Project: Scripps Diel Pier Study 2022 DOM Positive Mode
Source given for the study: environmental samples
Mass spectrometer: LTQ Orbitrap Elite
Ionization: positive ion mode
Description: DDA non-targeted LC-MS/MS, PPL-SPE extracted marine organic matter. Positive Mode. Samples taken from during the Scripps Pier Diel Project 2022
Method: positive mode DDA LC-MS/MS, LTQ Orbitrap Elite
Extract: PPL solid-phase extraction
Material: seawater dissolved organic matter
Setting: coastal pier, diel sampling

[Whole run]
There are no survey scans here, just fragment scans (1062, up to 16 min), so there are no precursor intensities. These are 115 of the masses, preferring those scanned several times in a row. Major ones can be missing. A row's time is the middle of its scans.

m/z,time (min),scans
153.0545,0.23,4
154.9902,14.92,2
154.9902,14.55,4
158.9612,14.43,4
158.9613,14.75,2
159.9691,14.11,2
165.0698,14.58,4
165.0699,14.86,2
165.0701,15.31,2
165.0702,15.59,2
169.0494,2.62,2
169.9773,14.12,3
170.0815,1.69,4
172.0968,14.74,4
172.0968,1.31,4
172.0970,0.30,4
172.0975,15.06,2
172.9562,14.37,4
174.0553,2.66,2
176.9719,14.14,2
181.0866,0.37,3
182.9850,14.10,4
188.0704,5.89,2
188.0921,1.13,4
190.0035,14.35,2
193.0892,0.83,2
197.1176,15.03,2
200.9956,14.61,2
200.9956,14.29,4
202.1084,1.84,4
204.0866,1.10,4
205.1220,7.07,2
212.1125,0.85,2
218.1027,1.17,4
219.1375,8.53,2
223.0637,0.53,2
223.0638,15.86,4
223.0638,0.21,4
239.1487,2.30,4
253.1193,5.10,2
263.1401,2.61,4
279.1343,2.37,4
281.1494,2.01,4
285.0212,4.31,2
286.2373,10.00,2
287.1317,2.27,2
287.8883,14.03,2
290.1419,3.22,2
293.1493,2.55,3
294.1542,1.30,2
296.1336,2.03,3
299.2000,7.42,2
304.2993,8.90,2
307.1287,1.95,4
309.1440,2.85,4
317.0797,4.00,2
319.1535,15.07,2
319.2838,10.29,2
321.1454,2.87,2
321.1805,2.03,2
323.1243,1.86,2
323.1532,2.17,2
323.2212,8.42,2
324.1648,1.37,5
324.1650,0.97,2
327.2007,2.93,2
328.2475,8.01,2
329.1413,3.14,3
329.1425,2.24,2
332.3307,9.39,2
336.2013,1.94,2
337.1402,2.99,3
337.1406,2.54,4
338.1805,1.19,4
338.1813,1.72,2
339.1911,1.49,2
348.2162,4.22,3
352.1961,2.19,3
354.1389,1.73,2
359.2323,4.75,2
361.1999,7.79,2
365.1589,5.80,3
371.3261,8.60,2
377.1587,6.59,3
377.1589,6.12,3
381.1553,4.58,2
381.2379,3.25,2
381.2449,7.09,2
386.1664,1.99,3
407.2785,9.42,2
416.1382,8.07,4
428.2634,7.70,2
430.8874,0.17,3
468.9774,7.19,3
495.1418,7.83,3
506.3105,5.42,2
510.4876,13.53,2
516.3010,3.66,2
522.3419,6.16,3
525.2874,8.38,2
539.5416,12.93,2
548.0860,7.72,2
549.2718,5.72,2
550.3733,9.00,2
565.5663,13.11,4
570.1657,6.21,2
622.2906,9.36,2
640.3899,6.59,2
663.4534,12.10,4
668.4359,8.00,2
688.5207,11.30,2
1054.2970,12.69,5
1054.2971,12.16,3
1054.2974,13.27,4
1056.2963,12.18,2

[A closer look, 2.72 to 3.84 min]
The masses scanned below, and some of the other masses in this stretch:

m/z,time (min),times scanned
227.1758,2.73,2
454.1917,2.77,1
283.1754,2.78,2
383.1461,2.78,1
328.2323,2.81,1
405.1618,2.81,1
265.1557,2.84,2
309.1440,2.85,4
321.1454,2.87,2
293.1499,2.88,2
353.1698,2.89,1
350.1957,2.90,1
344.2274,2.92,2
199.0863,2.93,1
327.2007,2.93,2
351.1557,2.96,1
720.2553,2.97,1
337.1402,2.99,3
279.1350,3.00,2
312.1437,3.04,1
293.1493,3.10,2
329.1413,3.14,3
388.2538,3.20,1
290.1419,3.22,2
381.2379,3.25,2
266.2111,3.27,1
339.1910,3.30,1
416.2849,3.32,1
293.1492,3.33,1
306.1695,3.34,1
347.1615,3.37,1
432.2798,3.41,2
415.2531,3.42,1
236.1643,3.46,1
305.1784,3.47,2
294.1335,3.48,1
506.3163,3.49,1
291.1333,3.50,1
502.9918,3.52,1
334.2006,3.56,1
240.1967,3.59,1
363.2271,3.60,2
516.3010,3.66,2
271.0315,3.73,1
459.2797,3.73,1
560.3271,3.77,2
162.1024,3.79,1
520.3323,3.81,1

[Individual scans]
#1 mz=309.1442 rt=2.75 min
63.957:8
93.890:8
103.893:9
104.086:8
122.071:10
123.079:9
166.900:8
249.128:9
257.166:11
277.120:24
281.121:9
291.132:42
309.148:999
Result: Losses from the precursor: H2O to 291.132. Low-mass fragments fit 122.071 C6H8N3+.

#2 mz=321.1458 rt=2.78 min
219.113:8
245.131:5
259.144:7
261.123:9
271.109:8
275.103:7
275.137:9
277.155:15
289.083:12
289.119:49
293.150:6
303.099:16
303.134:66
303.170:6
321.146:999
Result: Candidate ion formulas, none certain: C14H26O6P+, score 0.75; C19H22NaO3+, score 0.22. The first would be C14H25O6P as [M+H]+. Under C14H26O6P+: assigned product ions: 303.134 C14H24O5P+, 289.119 C13H22O5P+. Losses from the precursor: H2O to 303.134, CH4O to 289.119, CO2 to 277.155, C2H4O2 to 261.123.

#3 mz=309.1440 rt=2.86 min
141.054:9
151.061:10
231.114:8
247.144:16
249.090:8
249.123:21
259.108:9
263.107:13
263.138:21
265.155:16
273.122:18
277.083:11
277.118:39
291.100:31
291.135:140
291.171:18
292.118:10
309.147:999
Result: Losses from the precursor: CH4O to 277.118, 2 H2O to 273.122, CH2O2 to 263.138, C2H4O2 to 249.123. Low-mass fragments fit 141.054 C7H9O3+.

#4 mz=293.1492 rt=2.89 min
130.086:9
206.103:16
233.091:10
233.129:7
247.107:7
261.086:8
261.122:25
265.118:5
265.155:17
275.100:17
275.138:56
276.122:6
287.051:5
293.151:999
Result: Losses from the precursor: H2O to 275.138, CO to 265.155, CH4O to 261.122, C2H6O to 247.107. Low-mass fragments fit 130.086 C6H12NO2+.

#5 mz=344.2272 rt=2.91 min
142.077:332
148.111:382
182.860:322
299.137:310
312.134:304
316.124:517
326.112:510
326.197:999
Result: Composition C14H34NO8+; not identified further. A better scan would help confirm this.

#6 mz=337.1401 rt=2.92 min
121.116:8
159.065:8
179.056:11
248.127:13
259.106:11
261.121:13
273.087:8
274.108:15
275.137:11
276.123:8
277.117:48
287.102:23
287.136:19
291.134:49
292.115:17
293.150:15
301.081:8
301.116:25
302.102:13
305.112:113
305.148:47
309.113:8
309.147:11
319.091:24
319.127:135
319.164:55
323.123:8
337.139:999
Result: Peaks explained: 319.127 C16H19N2O5+, 305.112 C15H17N2O5+, 287.102 C15H15N2O4+, 277.117 C14H17N2O4+, 275.137 C15H19N2O3+, 248.127 C14H18NO3+. Ion formula probably C16H21N2O6+. Confidence 0.81.

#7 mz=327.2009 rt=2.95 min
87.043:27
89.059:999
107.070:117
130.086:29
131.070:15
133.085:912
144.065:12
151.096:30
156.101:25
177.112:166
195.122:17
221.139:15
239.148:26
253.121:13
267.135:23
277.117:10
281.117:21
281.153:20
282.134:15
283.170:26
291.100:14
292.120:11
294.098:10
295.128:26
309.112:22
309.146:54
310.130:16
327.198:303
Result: Fragment formulas: 133.085 C6H13O3+, 89.059 C4H9O2+. Likely heptaethylene glycol, OCCOCCOCCOCCOCCOCCOCCO (C14H30O8, [M+H]+). Confidence 0.87. Likely class: Organooxygen compounds.
Structure candidates for C14H30O8 [M+H]+, most likely first: 0.87 heptaethylene glycol, OCCOCCOCCOCCOCCOCCOCCO; 0.13 not listed

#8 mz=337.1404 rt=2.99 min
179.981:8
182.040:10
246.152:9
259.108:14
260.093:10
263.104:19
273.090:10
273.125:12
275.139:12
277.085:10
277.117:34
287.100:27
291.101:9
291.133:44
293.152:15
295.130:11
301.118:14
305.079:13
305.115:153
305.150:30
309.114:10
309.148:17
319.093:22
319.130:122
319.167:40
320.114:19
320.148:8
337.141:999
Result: Ion formula probably C19H22NaO4+. A better scan would help confirm this.

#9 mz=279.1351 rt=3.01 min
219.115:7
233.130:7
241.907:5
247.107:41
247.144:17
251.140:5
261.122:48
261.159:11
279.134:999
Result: Losses from the precursor: CO to 251.140, CH2O2 to 233.130.

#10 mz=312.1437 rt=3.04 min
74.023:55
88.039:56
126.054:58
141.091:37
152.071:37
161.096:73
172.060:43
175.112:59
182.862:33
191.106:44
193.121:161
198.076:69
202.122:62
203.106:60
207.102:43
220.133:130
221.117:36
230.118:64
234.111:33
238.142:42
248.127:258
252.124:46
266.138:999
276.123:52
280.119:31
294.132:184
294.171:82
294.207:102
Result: [M+H]+ of 3-Pyrrolidineacetic acid, 2-carboxy-4-[(1Z,3E,5R)-5-carboxy-1-methyl-1,3-hexadien-1-yl]-, (2S,3S,4S)- (C15H21NO6); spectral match. CC(=CC=CC(C)C(=O)O)C1CNC(C(=O)O)C1CC(=O)O. (Organic acids and derivatives > Carboxylic acids and derivatives)

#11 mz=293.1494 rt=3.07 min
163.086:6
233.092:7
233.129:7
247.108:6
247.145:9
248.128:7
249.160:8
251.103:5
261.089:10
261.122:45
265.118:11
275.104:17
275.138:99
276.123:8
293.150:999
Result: Candidate ion formulas, none certain: C15H21N2O4+, score 0.93. The first would be C15H20N2O4 as [M+H]+. Under C15H21N2O4+: fragments: 275.138 C15H19N2O3+, 261.122 C14H17N2O3+. Losses from the precursor: H2O to 275.138, C2H4 to 265.118, CH4O to 261.122.

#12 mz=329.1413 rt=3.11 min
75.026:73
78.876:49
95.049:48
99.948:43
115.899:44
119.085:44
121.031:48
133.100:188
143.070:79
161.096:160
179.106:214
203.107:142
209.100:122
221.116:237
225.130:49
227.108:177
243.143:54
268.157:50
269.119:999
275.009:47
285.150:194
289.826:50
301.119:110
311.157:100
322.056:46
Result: Candidate ion formulas, none certain: C16H25O5S+, score 0.32. Losses from the precursor: CO2 to 285.150, C2H4O2 to 269.119. Low-mass fragments fit 143.070 C7H11O3+, 133.100 C10H13+.

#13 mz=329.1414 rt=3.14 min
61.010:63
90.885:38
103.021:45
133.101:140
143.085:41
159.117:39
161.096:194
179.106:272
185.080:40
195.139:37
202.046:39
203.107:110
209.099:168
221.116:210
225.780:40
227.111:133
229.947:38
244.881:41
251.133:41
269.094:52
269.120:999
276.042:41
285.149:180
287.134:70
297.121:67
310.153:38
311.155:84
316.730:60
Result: Candidate ion formulas, none certain: C16H25O5S+, score 0.28. Losses from the precursor: C2H4O2 to 269.120. Low-mass fragments fit 133.101 C10H13+.

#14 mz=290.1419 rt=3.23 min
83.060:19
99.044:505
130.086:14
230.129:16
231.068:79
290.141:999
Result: Composition C13H24NO4S+; not identified further. A better scan would help confirm this. Confidence 0.93.

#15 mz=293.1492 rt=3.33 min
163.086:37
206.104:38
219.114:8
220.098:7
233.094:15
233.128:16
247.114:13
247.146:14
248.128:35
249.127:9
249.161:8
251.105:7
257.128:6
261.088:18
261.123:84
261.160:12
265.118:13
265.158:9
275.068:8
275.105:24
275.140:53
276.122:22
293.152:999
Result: Losses from the precursor: NH3 to 276.122, CH4O to 261.123, CH3NO to 248.128, C2H4O2 to 233.128.

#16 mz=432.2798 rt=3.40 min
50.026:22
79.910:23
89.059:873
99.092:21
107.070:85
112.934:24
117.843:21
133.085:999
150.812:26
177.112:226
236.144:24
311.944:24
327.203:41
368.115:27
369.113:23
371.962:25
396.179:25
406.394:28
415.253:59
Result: Assigned product ions: 177.112 C8H17O4+, 133.085 C6H13O3+, 89.059 C4H9O2+. Likely Nonaethylene glycol, OCCOCCOCCOCCOCCOCCOCCOCCOCCO (C18H38O10, [M+NH4]+). Confidence 0.86. Likely class: Organooxygen compounds.
Structure candidates for C18H38O10 [M+NH4]+, most likely first: 0.86 Nonaethylene glycol, OCCOCCOCCOCCOCCOCCOCCOCCOCCO; 0.14 not listed

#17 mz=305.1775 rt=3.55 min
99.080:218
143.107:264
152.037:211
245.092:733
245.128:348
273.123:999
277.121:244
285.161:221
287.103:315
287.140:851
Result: Low-mass fragments fit 143.107 C8H15O2+, 99.080 C6H11O+.

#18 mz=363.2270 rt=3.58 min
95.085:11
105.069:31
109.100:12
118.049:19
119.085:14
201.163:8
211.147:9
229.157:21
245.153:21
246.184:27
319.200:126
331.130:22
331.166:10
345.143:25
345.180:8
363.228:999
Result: Fragments: 319.200 C18H27N2O3+, 246.184 C16H24NO+, 245.153 C16H21O2+, 105.069 C8H9+. Ion formula probably C20H31N2O4+. Confidence 0.79.

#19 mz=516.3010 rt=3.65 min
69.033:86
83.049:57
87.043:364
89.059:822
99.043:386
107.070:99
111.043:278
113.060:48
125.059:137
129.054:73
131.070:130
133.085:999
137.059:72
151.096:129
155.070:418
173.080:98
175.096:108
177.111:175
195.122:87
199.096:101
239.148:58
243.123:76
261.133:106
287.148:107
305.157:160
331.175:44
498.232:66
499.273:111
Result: Fragment formulas: 155.070 C8H11O3+, 133.085 C6H13O3+, 89.059 C4H9O2+. Ion formula probably C22H46NO12+. Confidence 0.69.
Structure candidates for C22H42O12 [M+NH4]+, most likely first: 0.28 OCCOCCOCCOCCOC1COC2C(OCCOCCOCCOCCO)COC12; 0.06 O=C(CCCCC(=O)OCCOCCOCCOCCO)OCCOCCOCCOCCO; 0.03 OCCOCCOCCOCCOCCOC1COC2C(OCCOCCOCCO)COC12 (in silico); 0.63 not listed

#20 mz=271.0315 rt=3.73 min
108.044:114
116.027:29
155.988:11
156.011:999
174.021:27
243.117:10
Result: Peaks explained: 156.011 C6H6NO2S+, 108.044 C6H6NO+. [M+H]+ of C9H10N4O2S2: sulfamethizole, Cc1nnc(NS(=O)(=O)c2ccc(N)cc2)s1. Confidence 0.92. Likely class: Benzene and substituted derivatives.
Structure candidates for C9H10N4O2S2 [M+H]+, most likely first: 0.92 sulfamethizole, Cc1nnc(NS(=O)(=O)c2ccc(N)cc2)s1; 0.08 not listed

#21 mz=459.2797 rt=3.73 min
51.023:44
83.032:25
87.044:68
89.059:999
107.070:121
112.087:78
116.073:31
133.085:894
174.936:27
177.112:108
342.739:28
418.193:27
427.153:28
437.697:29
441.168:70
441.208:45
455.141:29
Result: Assigned product ions: 133.085 C6H13O3+, 107.070 C4H11O3+, 89.059 C4H9O2+. Likely decaethylene glycol, OCCOCCOCCOCCOCCOCCOCCOCCOCCOCCO (C20H42O11, [M+H]+). Confidence 0.89. Likely class: Organooxygen compounds.
Structure candidates for C20H42O11 [M+H]+, most likely first: 0.89 decaethylene glycol, OCCOCCOCCOCCOCCOCCOCCOCCOCCOCCO; 0.11 not listed

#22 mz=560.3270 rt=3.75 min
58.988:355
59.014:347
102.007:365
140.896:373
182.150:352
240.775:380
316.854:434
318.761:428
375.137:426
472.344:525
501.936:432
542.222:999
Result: Composition C24H50NO13+; not identified further. A better scan would help confirm this.

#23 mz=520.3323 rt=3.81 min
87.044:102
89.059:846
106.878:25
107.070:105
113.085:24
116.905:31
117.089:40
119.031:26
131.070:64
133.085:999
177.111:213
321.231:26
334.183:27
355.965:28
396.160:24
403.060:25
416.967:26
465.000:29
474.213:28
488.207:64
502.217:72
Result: Peaks explained: 133.085 C6H13O3+, 89.059 C4H9O2+. Level 3: C22H46O12 | [M+NH4]+ | undecaethylene glycol or isomer | OCCOCCOCCOCCOCCOCCOCCOCCOCCOCCOCCO. Class: Organic oxygen compounds / Organooxygen compounds.

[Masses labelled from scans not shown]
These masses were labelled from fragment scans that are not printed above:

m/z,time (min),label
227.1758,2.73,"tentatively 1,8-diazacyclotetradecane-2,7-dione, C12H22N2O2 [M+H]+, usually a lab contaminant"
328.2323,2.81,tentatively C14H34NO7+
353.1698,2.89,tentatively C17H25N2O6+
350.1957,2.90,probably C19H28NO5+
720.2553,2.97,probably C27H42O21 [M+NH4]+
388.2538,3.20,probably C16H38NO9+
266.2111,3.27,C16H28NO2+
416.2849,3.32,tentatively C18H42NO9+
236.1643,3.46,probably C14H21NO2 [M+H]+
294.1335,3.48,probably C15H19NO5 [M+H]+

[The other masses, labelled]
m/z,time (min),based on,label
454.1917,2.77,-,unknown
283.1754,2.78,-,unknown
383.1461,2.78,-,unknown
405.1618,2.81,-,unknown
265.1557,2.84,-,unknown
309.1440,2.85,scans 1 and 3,unknown
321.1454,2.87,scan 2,unknown
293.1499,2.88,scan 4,unknown
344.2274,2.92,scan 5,probably C14H34NO8+
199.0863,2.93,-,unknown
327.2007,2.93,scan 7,"likely heptaethylene glycol, C14H30O8 [M+H]+, usually a lab contaminant"
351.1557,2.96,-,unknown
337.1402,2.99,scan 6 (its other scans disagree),tentatively C16H21N2O6+
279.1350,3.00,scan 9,unknown
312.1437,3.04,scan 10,"putatively 3-Pyrrolidineacetic acid, 2-carboxy-4-[(1Z,3E,5R)-5-carboxy-1-methyl-1,3-hexadien-1-yl]-, (2S,3S,4S)-, C15H21NO6 [M+H]+"
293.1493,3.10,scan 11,unknown
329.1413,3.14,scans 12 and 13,unknown
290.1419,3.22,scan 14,probably C13H24NO4S+
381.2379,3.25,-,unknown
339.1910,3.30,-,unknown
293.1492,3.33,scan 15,unknown
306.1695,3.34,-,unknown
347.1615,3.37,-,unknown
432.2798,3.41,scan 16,"likely Nonaethylene glycol, C18H38O10 [M+NH4]+, usually a lab contaminant"
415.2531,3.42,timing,"probably [M+H]+ of the molecule that gives 432.2798 (likely Nonaethylene glycol), usually a lab contaminant"
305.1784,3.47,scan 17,unknown
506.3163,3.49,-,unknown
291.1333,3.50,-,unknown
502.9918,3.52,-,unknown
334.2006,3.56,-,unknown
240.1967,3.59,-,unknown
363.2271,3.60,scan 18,tentatively C20H31N2O4+
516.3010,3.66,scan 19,tentatively C22H46NO12+
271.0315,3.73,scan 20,"sulfamethizole, C9H10N4O2S2 [M+H]+, often an added standard"
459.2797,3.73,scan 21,"likely decaethylene glycol, C20H42O11 [M+H]+, usually a lab contaminant"
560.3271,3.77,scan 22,probably C24H50NO13+
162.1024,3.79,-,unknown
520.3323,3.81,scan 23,"tentatively undecaethylene glycol or an isomer, C22H46O12 [M+NH4]+, usually a lab contaminant"

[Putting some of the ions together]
- At 3.41 min, 2 masses probably come from one molecule, likely Nonaethylene glycol (C18H38O10), usually a lab contaminant: 432.2798 [M+NH4]+ and 415.2531 [M+H]+.